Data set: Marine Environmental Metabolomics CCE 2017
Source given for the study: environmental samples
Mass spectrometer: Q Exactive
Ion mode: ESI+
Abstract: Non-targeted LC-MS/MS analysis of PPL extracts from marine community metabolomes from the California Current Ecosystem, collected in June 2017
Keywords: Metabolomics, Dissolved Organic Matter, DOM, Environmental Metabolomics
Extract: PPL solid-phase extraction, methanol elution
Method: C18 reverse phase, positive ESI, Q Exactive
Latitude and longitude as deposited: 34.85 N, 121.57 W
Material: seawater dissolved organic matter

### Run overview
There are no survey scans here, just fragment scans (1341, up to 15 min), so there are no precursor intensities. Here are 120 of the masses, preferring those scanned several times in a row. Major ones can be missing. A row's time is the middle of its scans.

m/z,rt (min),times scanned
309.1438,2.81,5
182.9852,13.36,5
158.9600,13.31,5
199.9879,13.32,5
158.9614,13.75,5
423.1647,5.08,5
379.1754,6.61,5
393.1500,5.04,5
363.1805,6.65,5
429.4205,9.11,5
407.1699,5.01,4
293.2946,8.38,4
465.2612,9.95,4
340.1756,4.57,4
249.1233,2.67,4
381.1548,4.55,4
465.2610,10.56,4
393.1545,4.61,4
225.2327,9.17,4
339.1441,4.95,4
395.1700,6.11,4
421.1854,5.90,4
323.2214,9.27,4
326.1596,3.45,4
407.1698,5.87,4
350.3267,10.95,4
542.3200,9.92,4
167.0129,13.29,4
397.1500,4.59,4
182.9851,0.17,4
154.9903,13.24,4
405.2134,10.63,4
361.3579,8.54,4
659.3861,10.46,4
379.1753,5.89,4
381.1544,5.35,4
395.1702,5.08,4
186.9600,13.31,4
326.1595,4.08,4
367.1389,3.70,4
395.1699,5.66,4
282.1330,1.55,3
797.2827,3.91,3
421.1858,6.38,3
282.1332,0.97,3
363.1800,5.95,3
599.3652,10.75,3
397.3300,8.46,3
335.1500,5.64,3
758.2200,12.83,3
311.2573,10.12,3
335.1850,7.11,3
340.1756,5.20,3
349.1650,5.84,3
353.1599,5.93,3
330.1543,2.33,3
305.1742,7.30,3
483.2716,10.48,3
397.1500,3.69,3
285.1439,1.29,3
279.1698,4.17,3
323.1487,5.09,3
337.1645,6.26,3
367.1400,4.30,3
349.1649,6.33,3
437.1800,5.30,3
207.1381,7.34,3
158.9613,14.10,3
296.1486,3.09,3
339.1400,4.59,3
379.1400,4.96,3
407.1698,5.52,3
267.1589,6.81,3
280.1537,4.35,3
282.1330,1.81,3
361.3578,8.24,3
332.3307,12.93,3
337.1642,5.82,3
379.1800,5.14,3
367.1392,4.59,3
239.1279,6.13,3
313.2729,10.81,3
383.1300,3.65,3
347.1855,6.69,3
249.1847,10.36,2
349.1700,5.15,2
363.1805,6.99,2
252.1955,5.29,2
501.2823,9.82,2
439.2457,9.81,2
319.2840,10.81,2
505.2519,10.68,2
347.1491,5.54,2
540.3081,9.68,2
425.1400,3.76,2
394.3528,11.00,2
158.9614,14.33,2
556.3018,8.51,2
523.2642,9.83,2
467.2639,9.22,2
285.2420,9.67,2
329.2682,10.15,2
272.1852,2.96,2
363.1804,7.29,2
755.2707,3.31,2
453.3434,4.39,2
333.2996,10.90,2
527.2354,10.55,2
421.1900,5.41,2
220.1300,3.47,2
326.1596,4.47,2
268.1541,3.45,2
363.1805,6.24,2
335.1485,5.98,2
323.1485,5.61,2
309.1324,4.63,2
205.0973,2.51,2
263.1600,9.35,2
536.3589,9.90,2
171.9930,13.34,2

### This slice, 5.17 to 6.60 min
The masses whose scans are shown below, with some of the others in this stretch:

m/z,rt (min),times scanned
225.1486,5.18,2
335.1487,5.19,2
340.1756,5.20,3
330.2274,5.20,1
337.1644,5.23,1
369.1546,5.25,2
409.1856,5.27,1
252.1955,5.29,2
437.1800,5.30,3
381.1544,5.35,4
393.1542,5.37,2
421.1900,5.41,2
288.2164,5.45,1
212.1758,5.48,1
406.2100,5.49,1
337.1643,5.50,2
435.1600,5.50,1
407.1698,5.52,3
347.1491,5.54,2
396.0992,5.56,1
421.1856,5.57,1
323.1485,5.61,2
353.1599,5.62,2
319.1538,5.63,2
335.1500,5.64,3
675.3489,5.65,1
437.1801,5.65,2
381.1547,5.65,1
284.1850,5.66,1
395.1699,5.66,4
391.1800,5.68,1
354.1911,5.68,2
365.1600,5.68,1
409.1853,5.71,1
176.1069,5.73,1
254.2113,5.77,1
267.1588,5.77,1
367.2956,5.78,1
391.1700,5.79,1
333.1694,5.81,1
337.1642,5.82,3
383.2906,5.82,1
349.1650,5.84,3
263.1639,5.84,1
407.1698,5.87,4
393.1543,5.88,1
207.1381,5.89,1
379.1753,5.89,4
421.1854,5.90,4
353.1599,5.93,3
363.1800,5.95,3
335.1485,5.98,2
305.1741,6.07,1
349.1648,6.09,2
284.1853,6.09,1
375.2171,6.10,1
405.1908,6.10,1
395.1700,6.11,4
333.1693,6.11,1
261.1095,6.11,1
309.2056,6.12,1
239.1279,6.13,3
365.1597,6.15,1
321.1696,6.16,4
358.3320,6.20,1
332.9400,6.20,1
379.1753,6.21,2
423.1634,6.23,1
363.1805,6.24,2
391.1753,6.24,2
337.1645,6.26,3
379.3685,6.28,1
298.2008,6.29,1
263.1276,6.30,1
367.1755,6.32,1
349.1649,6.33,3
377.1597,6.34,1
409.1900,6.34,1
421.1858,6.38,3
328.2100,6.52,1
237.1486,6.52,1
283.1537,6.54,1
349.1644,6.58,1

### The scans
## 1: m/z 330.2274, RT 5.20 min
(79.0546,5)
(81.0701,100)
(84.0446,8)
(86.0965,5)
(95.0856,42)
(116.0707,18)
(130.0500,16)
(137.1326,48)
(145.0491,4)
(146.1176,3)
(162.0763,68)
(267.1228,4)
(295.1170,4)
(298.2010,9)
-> Likely formula C17H31NO5 ([M+H]+, ion C17H32NO5+).
Peak formulas, by exact mass: 298.2010: C16H28NO4+; 162.0763: C6H12NO4+; 145.0491: C6H9O4+; 137.1326: C10H17+; 130.0500: C5H8NO3+; 116.0707: C5H10NO2+; 95.0856: C7H11+; 86.0965: C5H12N+; 84.0446: C4H6NO+; 81.0701: C6H9+; 79.0546: C6H7+

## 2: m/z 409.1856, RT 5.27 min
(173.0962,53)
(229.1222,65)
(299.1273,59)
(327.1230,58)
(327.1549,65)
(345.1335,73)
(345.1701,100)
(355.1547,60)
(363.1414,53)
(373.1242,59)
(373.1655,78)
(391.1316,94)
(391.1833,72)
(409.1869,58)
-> Likely formula C21H28O8 ([M+H]+, ion C21H29O8+).
Peak formulas, by exact mass: 409.1869: precursor; 373.1655: C21H25O6+; 355.1547: C21H23O5+; 345.1701: C20H25O5+; 345.1335: C19H21O6+; 327.1230: C19H19O5+; 299.1273: C18H19O4+; 229.1222: C15H17O2+; 173.0962: C12H13O+

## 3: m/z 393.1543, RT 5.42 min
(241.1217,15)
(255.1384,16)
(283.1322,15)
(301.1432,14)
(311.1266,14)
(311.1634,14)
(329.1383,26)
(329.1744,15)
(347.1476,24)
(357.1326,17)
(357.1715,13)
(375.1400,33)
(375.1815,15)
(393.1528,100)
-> The ion is C20H25O8+.
Peak formulas, by exact mass: 393.1528: precursor; 357.1326: C20H21O6+; 329.1383: C19H21O5+; 301.1432: C18H21O4+; 283.1322: C18H19O3+; 255.1384: C17H19O2+; 241.1217: C16H17O2+

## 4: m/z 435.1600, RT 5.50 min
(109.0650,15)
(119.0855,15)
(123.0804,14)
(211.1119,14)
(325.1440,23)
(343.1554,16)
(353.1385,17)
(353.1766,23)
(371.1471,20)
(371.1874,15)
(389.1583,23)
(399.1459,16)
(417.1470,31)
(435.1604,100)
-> Fragments with one fitting formula: 123.0804 C8H11O+, 119.0855 C9H11+, 109.0650 C7H9O+.

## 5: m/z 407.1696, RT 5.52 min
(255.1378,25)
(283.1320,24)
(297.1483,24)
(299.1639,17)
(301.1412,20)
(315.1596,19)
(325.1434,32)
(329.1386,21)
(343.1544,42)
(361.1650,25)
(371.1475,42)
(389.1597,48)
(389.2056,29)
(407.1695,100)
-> Likely formula C21H26O8 ([M+H]+, ion C21H27O8+).
Peak formulas, by exact mass: 407.1695: precursor; 389.1597: C21H25O7+; 361.1650: C20H25O6+; 343.1544: C20H23O5+; 329.1386: C19H21O5+; 325.1434: C20H21O4+; 315.1596: C19H23O4+; 299.1639: C19H23O3+; 297.1483: C19H21O3+; 283.1320: C18H19O3+; 255.1378: C17H19O2+

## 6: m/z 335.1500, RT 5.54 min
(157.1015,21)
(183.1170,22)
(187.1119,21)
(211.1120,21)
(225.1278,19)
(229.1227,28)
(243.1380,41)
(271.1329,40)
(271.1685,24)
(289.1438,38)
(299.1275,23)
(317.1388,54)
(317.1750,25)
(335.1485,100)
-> Likely formula C18H22O6 ([M+H]+, ion C18H23O6+).
Peak formulas, by exact mass: 335.1485: precursor; 317.1388: C18H21O5+; 299.1275: C18H19O4+; 289.1438: C17H21O4+; 271.1329: C17H19O3+; 243.1380: C16H19O2+; 229.1227: C15H17O2+; 225.1278: C16H17O+; 211.1120: C15H15O+; 187.1119: C13H15O+; 183.1170: C14H15+; 157.1015: C12H13+

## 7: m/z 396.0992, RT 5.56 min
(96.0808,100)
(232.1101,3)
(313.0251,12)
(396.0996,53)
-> Candidate ion formulas, none certain: C21H19NO5P+, score 0.68; C14H23ClN3O6S+, score 0.09. Under C21H19NO5P+: assigned ions: 313.0251 C16H10O5P+, 96.0808 C6H10N+.

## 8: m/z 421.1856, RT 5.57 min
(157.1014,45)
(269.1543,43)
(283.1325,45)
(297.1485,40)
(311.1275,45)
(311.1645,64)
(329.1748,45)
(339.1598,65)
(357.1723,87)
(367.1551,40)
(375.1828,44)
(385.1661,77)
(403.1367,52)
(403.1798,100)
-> Likely formula C22H28O8 ([M+H]+, ion C22H29O8+).
Peak formulas, by exact mass: 385.1661: C22H25O6+; 367.1551: C22H23O5+; 339.1598: C21H23O4+; 329.1748: C20H25O4+; 311.1645: C20H23O3+; 311.1275: C19H19O4+; 297.1485: C19H21O3+; 283.1325: C18H19O3+; 269.1543: C18H21O2+; 157.1014: C12H13+

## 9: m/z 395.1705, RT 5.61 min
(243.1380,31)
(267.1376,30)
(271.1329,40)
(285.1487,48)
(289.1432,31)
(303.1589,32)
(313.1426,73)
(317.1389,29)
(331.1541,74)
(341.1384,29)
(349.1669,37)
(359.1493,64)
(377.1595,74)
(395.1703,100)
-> Likely formula C20H26O8 ([M+H]+, ion C20H27O8+).
Peak formulas, by exact mass: 395.1703: precursor; 377.1595: C20H25O7+; 359.1493: C20H23O6+; 341.1384: C20H21O5+; 331.1541: C19H23O5+; 317.1389: C18H21O5+; 313.1426: C19H21O4+; 303.1589: C18H23O4+; 289.1432: C17H21O4+; 285.1487: C18H21O3+; 271.1329: C17H19O3+; 267.1376: C18H19O2+; 243.1380: C16H19O2+

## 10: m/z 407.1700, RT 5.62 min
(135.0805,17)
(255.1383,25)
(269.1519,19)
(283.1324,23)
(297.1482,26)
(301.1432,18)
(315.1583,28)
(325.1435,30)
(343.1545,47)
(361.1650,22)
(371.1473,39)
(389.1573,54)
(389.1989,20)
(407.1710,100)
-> Likely formula C21H26O8 ([M+H]+, ion C21H27O8+).
Peak formulas, by exact mass: 407.1710: precursor; 361.1650: C20H25O6+; 343.1545: C20H23O5+; 325.1435: C20H21O4+; 315.1583: C19H23O4+; 301.1432: C18H21O4+; 297.1482: C19H21O3+; 283.1324: C18H19O3+; 255.1383: C17H19O2+; 135.0805: C9H11O+

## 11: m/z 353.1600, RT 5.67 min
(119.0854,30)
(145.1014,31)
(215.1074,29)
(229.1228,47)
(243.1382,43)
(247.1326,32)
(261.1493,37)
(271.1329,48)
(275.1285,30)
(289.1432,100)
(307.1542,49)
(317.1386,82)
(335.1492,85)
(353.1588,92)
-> Likely formula C18H24O7 ([M+H]+, ion C18H25O7+).
Peak formulas, by exact mass: 353.1588: precursor; 335.1492: C18H23O6+; 317.1386: C18H21O5+; 307.1542: C17H23O5+; 289.1432: C17H21O4+; 275.1285: C16H19O4+; 271.1329: C17H19O3+; 261.1493: C16H21O3+; 247.1326: C15H19O3+; 243.1382: C16H19O2+; 229.1228: C15H17O2+; 215.1074: C14H15O2+; 119.0854: C9H11+

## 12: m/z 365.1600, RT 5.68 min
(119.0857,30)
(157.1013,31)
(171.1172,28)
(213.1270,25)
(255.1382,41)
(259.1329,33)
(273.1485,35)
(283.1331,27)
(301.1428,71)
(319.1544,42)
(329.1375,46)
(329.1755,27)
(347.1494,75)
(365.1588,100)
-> Likely formula C19H24O7 ([M+H]+, ion C19H25O7+).
Peak formulas, by exact mass: 365.1588: precursor; 347.1494: C19H23O6+; 329.1375: C19H21O5+; 319.1544: C18H23O5+; 301.1428: C18H21O4+; 283.1331: C18H19O3+; 273.1485: C17H21O3+; 259.1329: C16H19O3+; 255.1382: C17H19O2+; 213.1270: C15H17O+; 171.1172: C13H15+; 157.1013: C12H13+; 119.0857: C9H11+

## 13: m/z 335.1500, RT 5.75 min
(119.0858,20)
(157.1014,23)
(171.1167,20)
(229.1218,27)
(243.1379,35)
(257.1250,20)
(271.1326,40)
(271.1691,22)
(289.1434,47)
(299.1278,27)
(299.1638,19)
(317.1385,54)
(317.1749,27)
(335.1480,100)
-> Appears at about the same time as scan 11, and together they fit one molecule, C18H24O7, as [M+H]+ there and [M+H-H2O]+ here. That would make the ion C18H23O6+.
Peak formulas, by exact mass: 335.1480: precursor; 317.1385: C18H21O5+; 299.1278: C18H19O4+; 289.1434: C17H21O4+; 271.1326: C17H19O3+; 243.1379: C16H19O2+; 229.1218: C15H17O2+; 171.1167: C13H15+; 157.1014: C12H13+; 119.0858: C9H11+

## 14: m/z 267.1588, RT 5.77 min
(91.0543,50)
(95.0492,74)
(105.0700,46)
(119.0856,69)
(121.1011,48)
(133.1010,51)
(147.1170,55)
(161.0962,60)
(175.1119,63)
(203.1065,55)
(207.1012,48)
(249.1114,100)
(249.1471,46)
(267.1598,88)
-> The ion is C15H23O4+.
Peak formulas, by exact mass: 267.1598: precursor; 207.1012: C12H15O3+; 203.1065: C13H15O2+; 175.1119: C12H15O+; 161.0962: C11H13O+; 147.1170: C11H15+; 121.1011: C9H13+; 119.0856: C9H11+; 105.0700: C8H9+; 95.0492: C6H7O+; 91.0543: C7H7+
Structure candidates for C15H22O4 [M+H]+, most likely first: C=C1CCC2C(C)C(=O)OC2C(O)C2(C)CCC1O2: 0.05; CC1C(=O)OC2C1CCC1(C)OC1CCC1(C)OC21: 0.05; CC1=CC2OC(=O)C(C)C2CC(O)C2(C)OC2CC1: 0.03; other: 0.87

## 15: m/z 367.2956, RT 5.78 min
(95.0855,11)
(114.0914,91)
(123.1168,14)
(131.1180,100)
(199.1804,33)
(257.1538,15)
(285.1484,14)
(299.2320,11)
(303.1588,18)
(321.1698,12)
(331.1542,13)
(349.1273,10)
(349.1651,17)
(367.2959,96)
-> Fragments with one fitting formula: 131.1180 C6H15N2O+, 123.1168 C9H15+, 114.0914 C6H12NO+, 95.0855 C7H11+. Candidate ion formulas, none certain: C21H39N2O3+, score 0.35.

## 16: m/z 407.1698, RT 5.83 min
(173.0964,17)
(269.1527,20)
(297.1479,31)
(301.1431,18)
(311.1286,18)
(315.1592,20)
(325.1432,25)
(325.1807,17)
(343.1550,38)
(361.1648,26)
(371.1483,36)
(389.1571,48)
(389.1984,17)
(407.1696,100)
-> Likely formula C21H26O8 ([M+H]+, ion C21H27O8+).
Peak formulas, by exact mass: 407.1696: precursor; 371.1483: C21H23O6+; 361.1648: C20H25O6+; 343.1550: C20H23O5+; 325.1432: C20H21O4+; 315.1592: C19H23O4+; 311.1286: C19H19O4+; 301.1431: C18H21O4+; 297.1479: C19H21O3+; 269.1527: C18H21O2+; 173.0964: C12H13O+

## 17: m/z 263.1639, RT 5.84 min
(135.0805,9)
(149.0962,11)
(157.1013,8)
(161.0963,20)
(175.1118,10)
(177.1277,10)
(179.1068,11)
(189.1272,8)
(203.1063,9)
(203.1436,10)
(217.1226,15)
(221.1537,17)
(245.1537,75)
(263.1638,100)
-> The ion is C16H23O3+.
Peak formulas, by exact mass: 263.1638: precursor; 245.1537: C16H21O2+; 221.1537: C14H21O2+; 217.1226: C14H17O2+; 203.1436: C14H19O+; 203.1063: C13H15O2+; 189.1272: C13H17O+; 179.1068: C11H15O2+; 177.1277: C12H17O+; 175.1118: C12H15O+; 161.0963: C11H13O+; 157.1013: C12H13+; 149.0962: C10H13O+; 135.0805: C9H11O+

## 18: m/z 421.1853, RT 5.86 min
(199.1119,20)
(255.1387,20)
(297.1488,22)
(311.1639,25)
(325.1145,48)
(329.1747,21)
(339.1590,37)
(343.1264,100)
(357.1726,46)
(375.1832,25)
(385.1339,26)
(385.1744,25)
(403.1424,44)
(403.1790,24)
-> Unknown.

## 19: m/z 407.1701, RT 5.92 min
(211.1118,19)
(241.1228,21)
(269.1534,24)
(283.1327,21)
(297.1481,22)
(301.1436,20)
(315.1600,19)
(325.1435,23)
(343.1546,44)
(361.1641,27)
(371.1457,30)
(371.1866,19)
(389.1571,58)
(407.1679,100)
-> Likely formula C21H26O8 ([M+H]+, ion C21H27O8+).
Peak formulas, by exact mass: 407.1679: precursor; 361.1641: C20H25O6+; 343.1546: C20H23O5+; 325.1435: C20H21O4+; 315.1600: C19H23O4+; 301.1436: C18H21O4+; 297.1481: C19H21O3+; 283.1327: C18H19O3+; 269.1534: C18H21O2+; 241.1228: C16H17O2+; 211.1118: C15H15O+

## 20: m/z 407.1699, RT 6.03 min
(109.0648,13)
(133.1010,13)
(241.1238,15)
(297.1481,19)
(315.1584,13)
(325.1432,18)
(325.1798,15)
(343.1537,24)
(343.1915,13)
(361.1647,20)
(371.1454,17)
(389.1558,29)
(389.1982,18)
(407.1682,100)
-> Likely formula C21H26O8 ([M+H]+, ion C21H27O8+).
Peak formulas, by exact mass: 407.1682: precursor; 361.1647: C20H25O6+; 343.1537: C20H23O5+; 325.1432: C20H21O4+; 315.1584: C19H23O4+; 297.1481: C19H21O3+; 109.0648: C7H9O+

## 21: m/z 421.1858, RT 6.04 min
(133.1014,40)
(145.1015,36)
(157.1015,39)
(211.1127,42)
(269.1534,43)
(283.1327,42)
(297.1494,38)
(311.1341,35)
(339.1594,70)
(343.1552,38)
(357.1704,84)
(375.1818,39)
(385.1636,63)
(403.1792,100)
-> Precursor loses CH2O2 to 375.1818, CH2O2 + H2O to 357.1704. Fragments with one fitting formula: 157.1015 C12H13+.

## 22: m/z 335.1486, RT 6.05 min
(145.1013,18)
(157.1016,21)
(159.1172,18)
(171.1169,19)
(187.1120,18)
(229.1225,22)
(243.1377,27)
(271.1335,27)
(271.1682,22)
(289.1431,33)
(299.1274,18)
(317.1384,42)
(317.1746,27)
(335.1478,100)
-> Likely formula C18H22O6 ([M+H]+, ion C18H23O6+).
Peak formulas, by exact mass: 335.1478: precursor; 317.1384: C18H21O5+; 299.1274: C18H19O4+; 289.1431: C17H21O4+; 271.1335: C17H19O3+; 243.1377: C16H19O2+; 229.1225: C15H17O2+; 187.1120: C13H15O+; 171.1169: C13H15+; 159.1172: C12H15+; 157.1016: C12H13+

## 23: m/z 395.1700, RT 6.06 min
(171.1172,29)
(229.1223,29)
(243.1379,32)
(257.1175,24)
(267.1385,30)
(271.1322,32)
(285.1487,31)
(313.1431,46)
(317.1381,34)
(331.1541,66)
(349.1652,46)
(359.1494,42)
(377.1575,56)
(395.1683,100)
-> Likely formula C20H26O8 ([M+H]+, ion C20H27O8+).
Peak formulas, by exact mass: 395.1683: precursor; 359.1494: C20H23O6+; 349.1652: C19H25O6+; 331.1541: C19H23O5+; 317.1381: C18H21O5+; 313.1431: C19H21O4+; 285.1487: C18H21O3+; 271.1322: C17H19O3+; 267.1385: C18H19O2+; 257.1175: C16H17O3+; 243.1379: C16H19O2+; 229.1223: C15H17O2+; 171.1172: C13H15+

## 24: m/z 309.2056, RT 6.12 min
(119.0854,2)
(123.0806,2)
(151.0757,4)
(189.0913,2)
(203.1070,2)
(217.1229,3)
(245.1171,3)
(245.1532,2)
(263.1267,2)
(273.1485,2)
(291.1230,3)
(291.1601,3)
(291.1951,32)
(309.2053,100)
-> The ion is C18H29O4+. A better scan would help confirm this.
Peak formulas, by exact mass: 309.2053: precursor; 291.1951: C18H27O3+; 245.1532: C16H21O2+; 151.0757: C9H11O2+; 123.0806: C8H11O+; 119.0854: C9H11+

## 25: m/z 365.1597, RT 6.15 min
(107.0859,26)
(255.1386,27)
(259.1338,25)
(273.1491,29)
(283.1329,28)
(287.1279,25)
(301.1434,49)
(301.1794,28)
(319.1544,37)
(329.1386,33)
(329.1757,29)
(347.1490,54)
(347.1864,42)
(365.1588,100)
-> Likely formula C19H24O7 ([M+H]+, ion C19H25O7+).
Peak formulas, by exact mass: 365.1588: precursor; 347.1490: C19H23O6+; 329.1386: C19H21O5+; 319.1544: C18H23O5+; 301.1434: C18H21O4+; 287.1279: C17H19O4+; 283.1329: C18H19O3+; 273.1491: C17H21O3+; 259.1338: C16H19O3+; 255.1386: C17H19O2+; 107.0859: C8H11+

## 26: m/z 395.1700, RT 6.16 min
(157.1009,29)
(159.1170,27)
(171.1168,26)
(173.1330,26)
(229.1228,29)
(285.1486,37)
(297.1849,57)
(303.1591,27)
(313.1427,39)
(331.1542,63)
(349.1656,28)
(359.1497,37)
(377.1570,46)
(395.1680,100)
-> Likely formula C20H26O8 ([M+H]+, ion C20H27O8+).
Peak formulas, by exact mass: 395.1680: precursor; 359.1497: C20H23O6+; 349.1656: C19H25O6+; 331.1542: C19H23O5+; 313.1427: C19H21O4+; 303.1591: C18H23O4+; 285.1486: C18H21O3+; 229.1228: C15H17O2+; 173.1330: C13H17+; 171.1168: C13H15+; 159.1170: C12H15+; 157.1009: C12H13+

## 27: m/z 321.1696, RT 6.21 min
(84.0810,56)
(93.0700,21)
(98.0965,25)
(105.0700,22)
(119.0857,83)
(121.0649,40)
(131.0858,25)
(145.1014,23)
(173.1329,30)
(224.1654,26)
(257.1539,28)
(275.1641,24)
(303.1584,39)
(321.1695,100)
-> Precursor loses H2O to 303.1584, CH2O2 to 275.1641, CH2O2 + H2O to 257.1539. Fragments with one fitting formula: 173.1329 C13H17+, 131.0858 C10H11+, 121.0649 C8H9O+, 119.0857 C9H11+, 105.0700 C8H9+, 98.0965 C6H12N+, 93.0700 C7H9+, 84.0810 C5H10N+. Possible markers: 84.0810 (lysine or pipecolate immonium).

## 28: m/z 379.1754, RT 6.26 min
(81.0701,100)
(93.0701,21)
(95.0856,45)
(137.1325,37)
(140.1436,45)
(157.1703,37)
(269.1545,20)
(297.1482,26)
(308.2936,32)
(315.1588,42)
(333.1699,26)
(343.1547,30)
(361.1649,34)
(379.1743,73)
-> Precursor loses H2O to 361.1649, 2 H2O to 343.1547, CH2O2 to 333.1699, CH2O2 + H2O to 315.1588. Fragments with one fitting formula: 157.1703 C9H21N2+, 140.1436 C9H18N+, 137.1325 C10H17+, 95.0856 C7H11+, 93.0701 C7H9+, 81.0701 C6H9+. Candidate ion formulas, none certain: C21H23N4O3+, score 0.23.

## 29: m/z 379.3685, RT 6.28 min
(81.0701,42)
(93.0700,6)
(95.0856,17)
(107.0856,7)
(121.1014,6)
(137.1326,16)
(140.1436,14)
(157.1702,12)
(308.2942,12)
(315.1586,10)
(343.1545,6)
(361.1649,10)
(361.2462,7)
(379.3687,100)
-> Likely formula C24H46N2O ([M+H]+, ion C24H47N2O+).
Peak formulas, by exact mass: 379.3687: precursor; 308.2942: C20H38NO+; 157.1702: C9H21N2+; 140.1436: C9H18N+; 137.1326: C10H17+; 121.1014: C9H13+; 107.0856: C8H11+; 95.0856: C7H11+; 93.0700: C7H9+; 81.0701: C6H9+

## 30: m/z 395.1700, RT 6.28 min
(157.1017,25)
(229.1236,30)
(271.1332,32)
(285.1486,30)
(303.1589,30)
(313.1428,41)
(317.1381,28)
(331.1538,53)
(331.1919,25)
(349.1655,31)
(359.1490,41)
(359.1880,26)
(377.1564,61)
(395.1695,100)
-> Likely formula C20H26O8 ([M+H]+, ion C20H27O8+).
Peak formulas, by exact mass: 395.1695: precursor; 359.1490: C20H23O6+; 349.1655: C19H25O6+; 331.1538: C19H23O5+; 317.1381: C18H21O5+; 313.1428: C19H21O4+; 303.1589: C18H23O4+; 285.1486: C18H21O3+; 271.1332: C17H19O3+; 157.1017: C12H13+

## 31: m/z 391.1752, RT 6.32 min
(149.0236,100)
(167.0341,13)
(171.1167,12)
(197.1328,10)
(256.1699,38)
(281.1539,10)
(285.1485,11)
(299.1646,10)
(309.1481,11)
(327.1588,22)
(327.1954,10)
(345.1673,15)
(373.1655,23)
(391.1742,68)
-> Likely formula C21H26O7 ([M+H]+, ion C21H27O7+).
Peak formulas, by exact mass: 391.1742: precursor; 373.1655: C21H25O6+; 327.1588: C20H23O4+; 309.1481: C20H21O3+; 299.1646: C19H23O3+; 285.1485: C18H21O3+; 281.1539: C19H21O2+; 197.1328: C15H17+; 171.1167: C13H15+; 167.0341: C8H7O4+; 149.0236: C8H5O3+

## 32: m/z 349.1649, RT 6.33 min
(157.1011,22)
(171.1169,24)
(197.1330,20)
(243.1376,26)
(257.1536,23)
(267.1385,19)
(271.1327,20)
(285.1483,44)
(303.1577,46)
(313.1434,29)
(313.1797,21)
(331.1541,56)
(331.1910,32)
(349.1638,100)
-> Likely formula C19H24O6 ([M+H]+, ion C19H25O6+).
Peak formulas, by exact mass: 349.1638: precursor; 331.1541: C19H23O5+; 313.1434: C19H21O4+; 285.1483: C18H21O3+; 271.1327: C17H19O3+; 267.1385: C18H19O2+; 257.1536: C17H21O2+; 243.1376: C16H19O2+; 197.1330: C15H17+; 171.1169: C13H15+; 157.1011: C12H13+

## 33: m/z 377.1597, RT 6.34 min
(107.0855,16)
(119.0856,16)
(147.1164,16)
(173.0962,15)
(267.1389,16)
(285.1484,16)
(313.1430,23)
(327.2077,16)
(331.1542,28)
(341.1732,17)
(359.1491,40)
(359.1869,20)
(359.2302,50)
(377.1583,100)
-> The ion is C20H25O7+.
Peak formulas, by exact mass: 377.1583: precursor; 359.1491: C20H23O6+; 331.1542: C19H23O5+; 313.1430: C19H21O4+; 285.1484: C18H21O3+; 267.1389: C18H19O2+; 173.0962: C12H13O+; 147.1164: C11H15+; 119.0856: C9H11+; 107.0855: C8H11+

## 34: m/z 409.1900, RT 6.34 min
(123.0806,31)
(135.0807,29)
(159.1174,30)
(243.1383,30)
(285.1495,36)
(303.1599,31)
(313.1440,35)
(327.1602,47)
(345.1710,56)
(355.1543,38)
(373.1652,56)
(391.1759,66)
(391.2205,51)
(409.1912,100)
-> Reads as metal adduct ion.

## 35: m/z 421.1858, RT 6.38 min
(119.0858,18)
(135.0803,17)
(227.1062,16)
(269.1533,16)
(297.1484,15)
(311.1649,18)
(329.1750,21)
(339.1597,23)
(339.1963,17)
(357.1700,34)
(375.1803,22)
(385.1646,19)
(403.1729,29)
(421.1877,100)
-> Likely formula C22H28O8 ([M+H]+, ion C22H29O8+).
Peak formulas, by exact mass: 421.1877: precursor; 385.1646: C22H25O6+; 375.1803: C21H27O6+; 357.1700: C21H25O5+; 339.1597: C21H23O4+; 329.1750: C20H25O4+; 311.1649: C20H23O3+; 297.1484: C19H21O3+; 269.1533: C18H21O2+; 227.1062: C15H15O2+; 135.0803: C9H11O+; 119.0858: C9H11+
Structure candidates for C22H28O8 [M+H]+, most likely first: CC1CC12C(=O)C1=C(C(=O)C2O)C2(C)CCCC(C)(CC(=O)O)C2C(O)C1OC=O: 0.10; other: 0.90

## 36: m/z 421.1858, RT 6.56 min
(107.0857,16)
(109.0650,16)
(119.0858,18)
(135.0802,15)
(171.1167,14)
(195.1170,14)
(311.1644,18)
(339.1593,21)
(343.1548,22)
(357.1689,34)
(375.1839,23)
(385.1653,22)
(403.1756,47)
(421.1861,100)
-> Likely formula C22H28O8 ([M+H]+, ion C22H29O8+).
Peak formulas, by exact mass: 421.1861: precursor; 403.1756: C22H27O7+; 385.1653: C22H25O6+; 357.1689: C21H25O5+; 343.1548: C20H23O5+; 339.1593: C21H23O4+; 311.1644: C20H23O3+; 195.1170: C15H15+; 171.1167: C13H15+; 135.0802: C9H11O+; 119.0858: C9H11+; 109.0650: C7H9O+; 107.0857: C8H11+

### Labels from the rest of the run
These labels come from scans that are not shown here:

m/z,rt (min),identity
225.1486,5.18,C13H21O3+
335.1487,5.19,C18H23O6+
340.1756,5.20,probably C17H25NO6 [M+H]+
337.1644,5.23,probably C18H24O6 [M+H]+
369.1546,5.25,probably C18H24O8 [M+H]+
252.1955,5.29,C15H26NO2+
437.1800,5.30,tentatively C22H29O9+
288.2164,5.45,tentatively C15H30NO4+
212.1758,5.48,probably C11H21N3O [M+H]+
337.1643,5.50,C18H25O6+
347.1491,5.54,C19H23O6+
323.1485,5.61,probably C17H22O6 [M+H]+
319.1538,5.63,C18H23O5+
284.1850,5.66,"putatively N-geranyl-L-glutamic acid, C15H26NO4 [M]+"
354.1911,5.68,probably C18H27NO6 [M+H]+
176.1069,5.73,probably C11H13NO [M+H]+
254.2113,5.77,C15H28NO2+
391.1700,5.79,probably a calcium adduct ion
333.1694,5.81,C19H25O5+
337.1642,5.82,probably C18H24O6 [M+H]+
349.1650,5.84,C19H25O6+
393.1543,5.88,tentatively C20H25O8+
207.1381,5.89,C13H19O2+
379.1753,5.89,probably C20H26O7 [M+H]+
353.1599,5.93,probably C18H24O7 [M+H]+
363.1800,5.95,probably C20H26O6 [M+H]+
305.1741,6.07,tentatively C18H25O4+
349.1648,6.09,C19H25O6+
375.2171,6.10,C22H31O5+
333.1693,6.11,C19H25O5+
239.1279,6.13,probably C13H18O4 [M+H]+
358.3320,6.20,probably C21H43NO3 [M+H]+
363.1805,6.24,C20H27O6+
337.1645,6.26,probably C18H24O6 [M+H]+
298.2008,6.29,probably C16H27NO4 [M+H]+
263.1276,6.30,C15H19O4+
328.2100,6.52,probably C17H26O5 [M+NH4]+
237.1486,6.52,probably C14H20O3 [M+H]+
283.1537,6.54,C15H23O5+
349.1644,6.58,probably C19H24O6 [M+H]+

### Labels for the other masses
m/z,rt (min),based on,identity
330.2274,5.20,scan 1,probably C17H31NO5 [M+H]+
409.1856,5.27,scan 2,probably C21H28O8 [M+H]+
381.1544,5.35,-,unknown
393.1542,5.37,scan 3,C20H25O8+
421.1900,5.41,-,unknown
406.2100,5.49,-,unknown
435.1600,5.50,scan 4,unknown
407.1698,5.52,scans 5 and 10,probably C21H26O8 [M+H]+
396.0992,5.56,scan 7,unknown
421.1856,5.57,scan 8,probably C22H28O8 [M+H]+
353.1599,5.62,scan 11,probably C18H24O7 [M+H]+
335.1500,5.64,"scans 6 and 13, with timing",probably [M+H-H2O]+ of the molecule that gives 353.1599 (C18H24O7)
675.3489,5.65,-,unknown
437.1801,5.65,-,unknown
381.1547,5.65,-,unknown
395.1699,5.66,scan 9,probably C20H26O8 [M+H]+
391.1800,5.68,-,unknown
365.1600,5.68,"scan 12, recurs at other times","probably C19H24O7 [M+H]+ (perhaps background, or a peak's tail)"
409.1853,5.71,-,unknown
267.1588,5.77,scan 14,C15H23O4+
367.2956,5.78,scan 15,unknown
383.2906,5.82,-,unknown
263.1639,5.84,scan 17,C16H23O3+
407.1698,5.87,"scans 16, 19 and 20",probably C21H26O8 [M+H]+
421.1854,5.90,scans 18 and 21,unknown
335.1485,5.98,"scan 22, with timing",probably [M+H-H2O]+ of the molecule that gives 353.1599 (C18H24O7)
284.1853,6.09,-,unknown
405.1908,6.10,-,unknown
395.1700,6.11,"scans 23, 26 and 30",probably C20H26O8 [M+H]+
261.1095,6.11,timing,probably [M+Na]+ of the molecule that gives 239.1279 (C13H18O4)
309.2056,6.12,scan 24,probably C18H29O4+
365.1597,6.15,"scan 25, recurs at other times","probably C19H24O7 [M+H]+ (perhaps background, or a peak's tail)"
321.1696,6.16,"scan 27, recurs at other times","unknown (perhaps background, or a peak's tail)"
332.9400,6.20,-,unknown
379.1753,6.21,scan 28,unknown
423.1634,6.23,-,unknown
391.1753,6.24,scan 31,probably C21H26O7 [M+H]+
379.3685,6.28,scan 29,probably C24H46N2O [M+H]+
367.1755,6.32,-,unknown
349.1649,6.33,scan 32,probably C19H24O6 [M+H]+
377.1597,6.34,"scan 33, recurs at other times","C20H25O7+ (perhaps background, or a peak's tail)"
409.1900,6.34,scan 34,probably a metal adduct ion
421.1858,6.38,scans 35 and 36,probably C22H28O8 [M+H]+

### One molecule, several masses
- At 5.62 min, 2 masses probably come from one molecule, C18H24O7: 353.1599 [M+H]+ and 335.1500 [M+H-H2O]+.
- At 5.93 min, 2 masses probably come from one molecule, C18H24O7: 353.1599 [M+H]+ and 335.1485 [M+H-H2O]+.
- At 6.13 min, 2 masses probably come from one molecule, C13H18O4: 239.1279 [M+H]+ and 261.1095 [M+Na]+.